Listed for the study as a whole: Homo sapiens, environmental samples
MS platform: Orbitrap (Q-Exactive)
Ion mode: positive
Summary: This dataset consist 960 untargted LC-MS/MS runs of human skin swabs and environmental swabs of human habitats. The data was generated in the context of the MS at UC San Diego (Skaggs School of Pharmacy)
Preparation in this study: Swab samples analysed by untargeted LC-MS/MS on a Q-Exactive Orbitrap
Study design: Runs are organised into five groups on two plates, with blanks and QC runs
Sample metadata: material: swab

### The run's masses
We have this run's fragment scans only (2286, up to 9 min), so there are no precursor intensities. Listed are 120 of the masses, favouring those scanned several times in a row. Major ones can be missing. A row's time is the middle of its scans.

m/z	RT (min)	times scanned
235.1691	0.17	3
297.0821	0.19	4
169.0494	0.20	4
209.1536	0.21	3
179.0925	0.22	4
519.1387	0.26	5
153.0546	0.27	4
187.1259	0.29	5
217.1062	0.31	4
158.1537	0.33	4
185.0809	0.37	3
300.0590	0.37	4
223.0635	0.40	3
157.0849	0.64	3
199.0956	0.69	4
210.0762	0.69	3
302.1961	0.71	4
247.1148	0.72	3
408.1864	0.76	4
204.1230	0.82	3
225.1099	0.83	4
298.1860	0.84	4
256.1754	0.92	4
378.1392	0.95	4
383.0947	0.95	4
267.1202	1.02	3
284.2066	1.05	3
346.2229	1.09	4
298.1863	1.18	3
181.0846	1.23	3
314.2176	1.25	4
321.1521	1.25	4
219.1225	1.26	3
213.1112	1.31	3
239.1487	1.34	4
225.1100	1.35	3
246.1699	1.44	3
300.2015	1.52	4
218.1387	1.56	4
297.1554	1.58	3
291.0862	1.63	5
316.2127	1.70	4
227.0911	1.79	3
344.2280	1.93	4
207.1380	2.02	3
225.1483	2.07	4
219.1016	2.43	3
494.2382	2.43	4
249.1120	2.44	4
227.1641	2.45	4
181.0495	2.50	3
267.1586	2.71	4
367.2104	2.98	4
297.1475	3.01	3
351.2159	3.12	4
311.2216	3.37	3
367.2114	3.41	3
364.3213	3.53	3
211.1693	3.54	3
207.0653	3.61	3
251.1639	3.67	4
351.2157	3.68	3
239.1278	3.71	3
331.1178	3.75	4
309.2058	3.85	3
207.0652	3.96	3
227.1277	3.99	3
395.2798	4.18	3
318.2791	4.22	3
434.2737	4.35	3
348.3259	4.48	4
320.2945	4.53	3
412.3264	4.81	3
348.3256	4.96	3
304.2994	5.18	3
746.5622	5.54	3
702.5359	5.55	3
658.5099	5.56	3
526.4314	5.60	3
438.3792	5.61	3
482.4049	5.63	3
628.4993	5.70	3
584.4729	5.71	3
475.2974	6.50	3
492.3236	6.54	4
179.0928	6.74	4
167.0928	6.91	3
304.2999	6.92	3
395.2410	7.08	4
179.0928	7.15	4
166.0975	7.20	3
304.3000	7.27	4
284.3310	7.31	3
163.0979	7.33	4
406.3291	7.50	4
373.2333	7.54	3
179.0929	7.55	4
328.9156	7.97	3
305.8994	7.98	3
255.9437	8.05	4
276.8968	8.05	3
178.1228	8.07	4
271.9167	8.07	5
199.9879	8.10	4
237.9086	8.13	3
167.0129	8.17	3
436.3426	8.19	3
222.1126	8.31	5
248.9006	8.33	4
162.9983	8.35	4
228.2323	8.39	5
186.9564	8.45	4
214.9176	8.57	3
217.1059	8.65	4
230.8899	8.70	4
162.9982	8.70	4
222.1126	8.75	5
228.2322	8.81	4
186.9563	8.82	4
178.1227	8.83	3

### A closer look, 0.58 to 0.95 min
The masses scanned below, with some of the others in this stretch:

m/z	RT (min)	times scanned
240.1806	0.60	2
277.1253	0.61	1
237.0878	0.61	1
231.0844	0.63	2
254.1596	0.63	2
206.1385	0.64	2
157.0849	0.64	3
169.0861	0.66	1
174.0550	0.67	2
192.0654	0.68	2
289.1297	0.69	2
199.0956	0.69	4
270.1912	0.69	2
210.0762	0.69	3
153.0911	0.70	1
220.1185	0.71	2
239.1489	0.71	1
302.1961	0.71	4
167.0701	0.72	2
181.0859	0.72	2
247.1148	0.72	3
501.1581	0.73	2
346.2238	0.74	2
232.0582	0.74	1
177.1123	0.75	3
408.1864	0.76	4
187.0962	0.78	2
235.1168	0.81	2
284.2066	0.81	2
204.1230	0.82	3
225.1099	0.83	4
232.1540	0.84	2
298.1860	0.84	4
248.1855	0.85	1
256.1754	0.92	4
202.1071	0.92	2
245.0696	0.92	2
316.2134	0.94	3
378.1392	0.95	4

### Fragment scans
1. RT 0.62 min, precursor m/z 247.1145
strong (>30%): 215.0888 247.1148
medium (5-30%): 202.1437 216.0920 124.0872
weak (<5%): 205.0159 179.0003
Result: Best ion formula, uncertain: C9H20NaO6+. This scan alone may not settle the call.
Fragment ions: 215.0888 = C8H16NaO5+ (loss of CH4O); 247.1148 = C9H20NaO6+ (precursor)

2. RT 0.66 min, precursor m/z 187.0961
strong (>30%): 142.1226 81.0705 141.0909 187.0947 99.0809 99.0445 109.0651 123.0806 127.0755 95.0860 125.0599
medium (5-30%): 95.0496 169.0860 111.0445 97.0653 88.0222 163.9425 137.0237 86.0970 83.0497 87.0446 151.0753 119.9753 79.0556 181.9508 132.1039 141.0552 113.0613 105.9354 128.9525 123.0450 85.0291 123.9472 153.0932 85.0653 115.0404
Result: Mass differences fit H2O to 169.0860, CH2O2 to 141.0909, C2H4O2 to 127.0755, CH2O2 + H2O to 123.0806. Small ions: 141.0909 C8H13O2+, 141.0552 C7H9O3+, 127.0755 C7H11O2+, 125.0599 C7H9O2+, 123.0806 C8H11O+, 111.0445 C6H7O2+, 109.0651 C7H9O+, 99.0809 C6H11O+, 99.0445 C5H7O2+, 97.0653 C6H9O+, 95.0860 C7H11+, 95.0496 C6H7O+, 87.0446 C4H7O2+, 85.0653 C5H9O+, 85.0291 C4H5O2+, 83.0497 C5H7O+, 81.0705 C6H9+.

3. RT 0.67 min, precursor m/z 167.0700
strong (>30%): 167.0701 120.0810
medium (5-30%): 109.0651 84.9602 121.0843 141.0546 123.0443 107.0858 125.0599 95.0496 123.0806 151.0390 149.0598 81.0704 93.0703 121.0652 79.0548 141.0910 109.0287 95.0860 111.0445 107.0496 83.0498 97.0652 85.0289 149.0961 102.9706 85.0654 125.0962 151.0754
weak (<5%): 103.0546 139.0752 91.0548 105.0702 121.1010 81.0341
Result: Mass differences fit H2O to 149.0598, C2H2O to 125.0599, CO2 to 123.0806, C3H2O3 to 81.0704. Small ions: 141.0546 C7H9O3+, 125.0599 C7H9O2+, 123.0806 C8H11O+, 123.0443 C7H7O2+, 121.0652 C8H9O+, 111.0445 C6H7O2+, 109.0651 C7H9O+, 109.0287 C6H5O2+, 107.0858 C8H11+, 107.0496 C7H7O+, 103.0546 C8H7+, 97.0652 C6H9O+, 95.0860 C7H11+, 95.0496 C6H7O+, 93.0703 C7H9+, 85.0654 C5H9O+, 85.0289 C4H5O2+, 83.0498 C5H7O+, 81.0704 C6H9+, 79.0548 C6H7+.

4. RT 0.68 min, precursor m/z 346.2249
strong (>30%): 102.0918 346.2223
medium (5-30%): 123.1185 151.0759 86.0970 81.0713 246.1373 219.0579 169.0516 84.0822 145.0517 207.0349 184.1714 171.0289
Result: Small ions: 102.0918 C5H12NO+, 86.0970 C5H12N+.

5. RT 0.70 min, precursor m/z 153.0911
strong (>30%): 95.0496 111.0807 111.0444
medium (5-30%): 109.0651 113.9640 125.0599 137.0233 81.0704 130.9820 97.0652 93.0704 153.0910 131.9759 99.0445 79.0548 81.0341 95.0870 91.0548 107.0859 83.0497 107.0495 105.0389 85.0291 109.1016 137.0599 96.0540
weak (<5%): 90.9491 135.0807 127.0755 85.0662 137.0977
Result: C9H13O2+; most likely C9H12O2 as [M+H]+. No structure assigned.
Fragment ions: 79.0548 = C6H7+ (loss of C3H6O2); 81.0341 = C5H5O+ (loss of C4H8O); 81.0704 = C6H9+ (loss of C3H4O2); 83.0497 = C5H7O+ (loss of C4H6O); 85.0291 = C4H5O2+ (loss of C5H8); 91.0548 = C7H7+ (loss of C2H6O2); 93.0704 = C7H9+ (loss of C2H4O2); 95.0496 = C6H7O+ (loss of C3H6O); 97.0652 = C6H9O+ (loss of C3H4O); 99.0445 = C5H7O2+ (loss of C4H6); 107.0495 = C7H7O+ (loss of C2H6O); 107.0859 = C8H11+ (loss of CH2O2); 109.0651 = C7H9O+ (loss of C2H4O); 109.1016 = C8H13+ (loss of CO2); 111.0444 = C6H7O2+ (loss of C3H6); 111.0807 = C7H11O+ (loss of C2H2O); 125.0599 = C7H9O2+ (loss of C2H4); 127.0755 = C7H11O2+ (loss of C2H2); 135.0807 = C9H11O+ (loss of H2O); 137.0599 = C8H9O2+ (loss of CH4); 153.0910 = C9H13O2+ (precursor)

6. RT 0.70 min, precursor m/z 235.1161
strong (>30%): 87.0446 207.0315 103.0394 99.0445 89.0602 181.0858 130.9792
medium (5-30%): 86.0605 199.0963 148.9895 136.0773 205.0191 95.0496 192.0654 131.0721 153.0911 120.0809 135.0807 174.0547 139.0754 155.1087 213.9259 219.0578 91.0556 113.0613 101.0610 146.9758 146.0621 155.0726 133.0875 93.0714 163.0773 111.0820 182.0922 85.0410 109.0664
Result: Mass differences fit 2 H2O to 199.0963, 3 H2O to 181.0858. Small ions: 135.0807 C9H11O+, 103.0394 C4H7O3+, 99.0445 C5H7O2+, 95.0496 C6H7O+, 86.0605 C4H8NO+.

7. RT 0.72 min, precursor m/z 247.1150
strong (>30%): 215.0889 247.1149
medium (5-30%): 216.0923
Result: Best ion formula, uncertain: C9H20NaO6+. This scan alone may not settle the call.
Fragment ions: 215.0889 = C8H16NaO5+ (loss of CH4O); 247.1149 = C9H20NaO6+ (precursor)

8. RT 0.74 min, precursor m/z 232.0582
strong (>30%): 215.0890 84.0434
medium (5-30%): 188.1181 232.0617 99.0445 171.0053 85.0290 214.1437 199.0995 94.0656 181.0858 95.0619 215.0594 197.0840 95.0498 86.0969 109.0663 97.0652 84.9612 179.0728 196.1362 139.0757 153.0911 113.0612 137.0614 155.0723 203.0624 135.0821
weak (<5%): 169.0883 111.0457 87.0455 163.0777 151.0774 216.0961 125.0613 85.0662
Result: Best ion formula, uncertain: C10H11NNaO4+. Another ion of the same compound would help confirm this.

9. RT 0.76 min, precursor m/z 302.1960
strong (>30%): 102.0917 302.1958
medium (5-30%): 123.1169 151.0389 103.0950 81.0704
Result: Likely CC1(C)CC(OC(=O)CCC(=O)O)CC(C)(C)N1CCO (C15H27NO5, [M+H]+).
Candidates for C15H27NO5 [M+H]+, with the chance of each: CC1(C)CC(OC(=O)CCC(=O)O)CC(C)(C)N1CCO: 0.71; other: 0.29
Fragment ions: 81.0704 = C6H9+; 102.0917 = C5H12NO+; 123.1169 = C9H15+; 151.0389 = C8H7O3+; 302.1958 = C15H28NO5+ (precursor)

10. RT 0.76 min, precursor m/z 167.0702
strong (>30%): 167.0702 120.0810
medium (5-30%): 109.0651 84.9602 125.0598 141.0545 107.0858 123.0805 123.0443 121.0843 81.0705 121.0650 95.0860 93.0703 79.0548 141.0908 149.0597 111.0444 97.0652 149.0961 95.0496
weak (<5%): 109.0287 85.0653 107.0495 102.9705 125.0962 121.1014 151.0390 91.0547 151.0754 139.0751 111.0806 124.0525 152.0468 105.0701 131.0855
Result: Mass differences fit C2H2O to 125.0598, CO2 to 123.0805, CH2O2 to 121.0650, C3H2O3 to 81.0705. Small ions: 141.0545 C7H9O3+, 125.0598 C7H9O2+, 123.0805 C8H11O+, 123.0443 C7H7O2+, 121.0650 C8H9O+, 111.0806 C7H11O+, 111.0444 C6H7O2+, 109.0651 C7H9O+, 109.0287 C6H5O2+, 107.0858 C8H11+, 107.0495 C7H7O+, 105.0701 C8H9+, 97.0652 C6H9O+, 95.0860 C7H11+, 95.0496 C6H7O+, 93.0703 C7H9+, 91.0547 C7H7+, 85.0653 C5H9O+, 81.0705 C6H9+, 79.0548 C6H7+.

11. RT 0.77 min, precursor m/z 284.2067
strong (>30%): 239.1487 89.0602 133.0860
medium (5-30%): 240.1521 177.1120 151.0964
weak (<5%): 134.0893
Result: [M+NH4]+ of C12H26O6; best candidate, uncertain: 3,6,9,12,15-Pentaoxaheptadecan-1-ol, CCOCCOCCOCCOCCOCCO. Likely class: Organooxygen compounds.
Candidates for C12H26O6 [M+NH4]+, with the chance of each: 3,6,9,12,15-Pentaoxaheptadecan-1-ol, CCOCCOCCOCCOCCOCCO: 0.55; other: 0.45
Fragment ions: 89.0602 = C4H9O2+; 151.0964 = C6H15O4+; 239.1487 = C10H23O6+ (loss of C2H7N)

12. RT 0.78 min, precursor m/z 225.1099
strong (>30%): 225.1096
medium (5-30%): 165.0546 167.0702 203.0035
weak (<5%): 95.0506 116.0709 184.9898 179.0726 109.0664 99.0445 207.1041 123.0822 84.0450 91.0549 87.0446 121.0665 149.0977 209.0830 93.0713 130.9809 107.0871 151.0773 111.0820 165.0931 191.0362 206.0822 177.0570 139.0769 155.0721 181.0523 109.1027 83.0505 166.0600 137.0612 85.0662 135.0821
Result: Best ion formula, uncertain: C10H18NaO4+. This scan alone may not settle the call.

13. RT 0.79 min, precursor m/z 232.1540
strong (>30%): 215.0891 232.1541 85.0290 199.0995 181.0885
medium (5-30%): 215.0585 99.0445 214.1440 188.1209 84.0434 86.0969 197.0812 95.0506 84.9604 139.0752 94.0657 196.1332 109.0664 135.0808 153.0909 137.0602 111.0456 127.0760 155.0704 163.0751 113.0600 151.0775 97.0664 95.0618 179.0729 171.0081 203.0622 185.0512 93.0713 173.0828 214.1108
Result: Best ion formula, uncertain: C11H22NO4+.

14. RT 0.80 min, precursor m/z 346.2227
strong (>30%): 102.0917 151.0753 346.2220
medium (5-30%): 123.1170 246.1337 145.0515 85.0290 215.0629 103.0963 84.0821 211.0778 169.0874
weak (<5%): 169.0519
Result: C17H32NO6+; most likely C17H31NO6 as [M+H]+. No structure assigned. This scan alone may not settle the call.
Candidates for C17H31NO6 [M+H]+, with the chance of each: CC1(C)CC(O)CC(C)(C)N1CCOC(=O)CCC(=O)OCCO (in silico): 0.15; COC(=O)CC(OCCN1C(C)(C)CC(O)CC1(C)C)C(=O)OC: 0.04; other: 0.81
Fragment ions: 85.0290 = C4H5O2+; 102.0917 = C5H12NO+; 123.1170 = C9H15+; 145.0515 = C9H7NO+•; 151.0753 = C9H11O2+; 246.1337 = C11H20NO5+; 346.2220 = C17H32NO6+ (precursor)

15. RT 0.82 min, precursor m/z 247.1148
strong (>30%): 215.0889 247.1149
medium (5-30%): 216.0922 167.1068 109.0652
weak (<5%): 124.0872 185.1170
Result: Best ion formula, uncertain: C9H20NaO6+. This scan alone may not settle the call.
Fragment ions: 109.0652 = C7H9O+; 215.0889 = C8H16NaO5+ (loss of CH4O); 247.1149 = C9H20NaO6+ (precursor)

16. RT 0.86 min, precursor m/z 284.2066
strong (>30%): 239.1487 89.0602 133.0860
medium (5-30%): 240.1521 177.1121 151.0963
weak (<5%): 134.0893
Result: [M+NH4]+ of C12H26O6; best candidate, uncertain: 3,6,9,12,15-Pentaoxaheptadecan-1-ol, CCOCCOCCOCCOCCOCCO. Likely class: Organooxygen compounds.
Candidates for C12H26O6 [M+NH4]+, with the chance of each: 3,6,9,12,15-Pentaoxaheptadecan-1-ol, CCOCCOCCOCCOCCOCCO: 0.55; other: 0.45
Fragment ions: 89.0602 = C4H9O2+; 151.0963 = C6H15O4+; 239.1487 = C10H23O6+ (loss of C2H7N)

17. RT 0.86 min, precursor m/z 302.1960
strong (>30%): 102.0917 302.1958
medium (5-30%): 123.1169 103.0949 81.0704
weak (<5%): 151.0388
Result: [M+H]+ of C15H27NO5; best candidate, uncertain: CC1(C)CC(OC(=O)CCC(=O)O)CC(C)(C)N1CCO.
Candidates for C15H27NO5 [M+H]+, with the chance of each: CC1(C)CC(OC(=O)CCC(=O)O)CC(C)(C)N1CCO: 0.66; CC1(C)CC(O)CC(C)(C)N1CCOC(=O)CCC(=O)O: 0.05; CCON1C(C)(C)CC(OC(=O)CCC(=O)O)CC1(C)C: 0.04; CC(O)N1C(C)(C)CC(OC(=O)CCC(=O)O)CC1(C)C: 0.03; other: 0.22
Fragment ions: 81.0704 = C6H9+; 102.0917 = C5H12NO+; 123.1169 = C9H15+; 151.0388 = C8H7O3+; 302.1958 = C15H28NO5+ (precursor)

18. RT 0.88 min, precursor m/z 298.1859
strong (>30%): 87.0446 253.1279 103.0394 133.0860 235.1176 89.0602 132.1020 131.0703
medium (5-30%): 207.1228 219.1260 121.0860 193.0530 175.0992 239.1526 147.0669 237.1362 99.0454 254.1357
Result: Best ion formula, uncertain: C12H28NO7+.
Fragment ions: 87.0446 = C4H7O2+; 89.0602 = C4H9O2+; 103.0394 = C4H7O3+; 121.0860 = C5H13O3+; 131.0703 = C6H11O3+; 207.1228 = C9H19O5+ (loss of C3H9NO2); 235.1176 = C10H19O6+; 253.1279 = C10H21O7+ (loss of C2H7N)

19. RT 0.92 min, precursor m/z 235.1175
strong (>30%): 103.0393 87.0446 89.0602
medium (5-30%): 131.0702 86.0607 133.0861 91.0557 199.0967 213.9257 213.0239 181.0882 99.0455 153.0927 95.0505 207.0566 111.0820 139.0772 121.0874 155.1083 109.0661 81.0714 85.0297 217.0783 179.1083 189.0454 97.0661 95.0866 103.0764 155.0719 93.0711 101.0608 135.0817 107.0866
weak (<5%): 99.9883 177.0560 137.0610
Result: Best ion formula, uncertain: C10H19O6+.
Fragment ions: 87.0446 = C4H7O2+; 89.0602 = C4H9O2+; 95.0866 = C7H11+; 103.0393 = C4H7O3+; 103.0764 = C5H11O2+; 107.0866 = C8H11+; 131.0702 = C6H11O3+; 199.0967 = C10H15O4+ (loss of 2 H2O)

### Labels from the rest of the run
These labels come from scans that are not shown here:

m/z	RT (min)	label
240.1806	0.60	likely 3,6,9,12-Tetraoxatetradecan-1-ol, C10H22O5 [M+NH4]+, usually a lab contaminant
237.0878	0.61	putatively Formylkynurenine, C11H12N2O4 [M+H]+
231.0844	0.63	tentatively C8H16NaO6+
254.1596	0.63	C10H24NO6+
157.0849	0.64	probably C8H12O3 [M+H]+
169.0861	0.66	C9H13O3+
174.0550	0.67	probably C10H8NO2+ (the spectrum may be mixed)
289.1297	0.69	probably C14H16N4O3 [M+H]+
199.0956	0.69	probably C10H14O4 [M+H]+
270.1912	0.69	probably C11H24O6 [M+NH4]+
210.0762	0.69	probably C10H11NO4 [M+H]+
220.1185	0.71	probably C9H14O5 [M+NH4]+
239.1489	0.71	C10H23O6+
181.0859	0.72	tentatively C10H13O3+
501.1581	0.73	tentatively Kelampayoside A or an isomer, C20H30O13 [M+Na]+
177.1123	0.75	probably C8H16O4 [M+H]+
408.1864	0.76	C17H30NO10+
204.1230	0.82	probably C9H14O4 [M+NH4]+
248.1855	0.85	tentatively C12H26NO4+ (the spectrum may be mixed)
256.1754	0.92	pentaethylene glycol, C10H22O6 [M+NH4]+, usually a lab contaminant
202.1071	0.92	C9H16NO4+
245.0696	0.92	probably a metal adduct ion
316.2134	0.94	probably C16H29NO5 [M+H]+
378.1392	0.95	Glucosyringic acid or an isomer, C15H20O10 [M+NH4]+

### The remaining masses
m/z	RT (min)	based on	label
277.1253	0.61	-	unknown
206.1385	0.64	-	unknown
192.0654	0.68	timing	probably [M+H-H2O]+ of the molecule that gives 210.0762 (C10H11NO4)
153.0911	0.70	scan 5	probably C9H12O2 [M+H]+
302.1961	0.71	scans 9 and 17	likely CC1(C)CC(OC(=O)CCC(=O)O)CC(C)(C)N1CCO, C15H27NO5 [M+H]+, usually a lab contaminant
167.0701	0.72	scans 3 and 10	unknown
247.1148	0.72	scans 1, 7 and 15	tentatively C9H20NaO6+
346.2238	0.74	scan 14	probably C17H31NO6 [M+H]+
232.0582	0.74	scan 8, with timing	probably [M+Na]+ of the molecule that gives 210.0762 (C10H11NO4)
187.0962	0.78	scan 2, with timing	probably [M+H]+ of the molecule that gives 204.1230 (C9H14O4)
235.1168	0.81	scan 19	tentatively C10H19O6+
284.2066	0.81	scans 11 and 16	tentatively 3,6,9,12,15-Pentaoxaheptadecan-1-ol, C12H26O6 [M+NH4]+, usually a lab contaminant
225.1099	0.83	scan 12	tentatively C10H18NaO4+
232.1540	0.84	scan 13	tentatively C11H22NO4+
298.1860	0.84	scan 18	tentatively C12H28NO7+

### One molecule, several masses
- At 0.69 min, 3 masses probably come from one molecule, C10H11NO4: 210.0762 [M+H]+, 232.0582 [M+Na]+ and 192.0654 [M+H-H2O]+.
- At 0.82 min, 2 masses probably come from one molecule, C9H14O4: 204.1230 [M+NH4]+ and 187.0962 [M+H]+.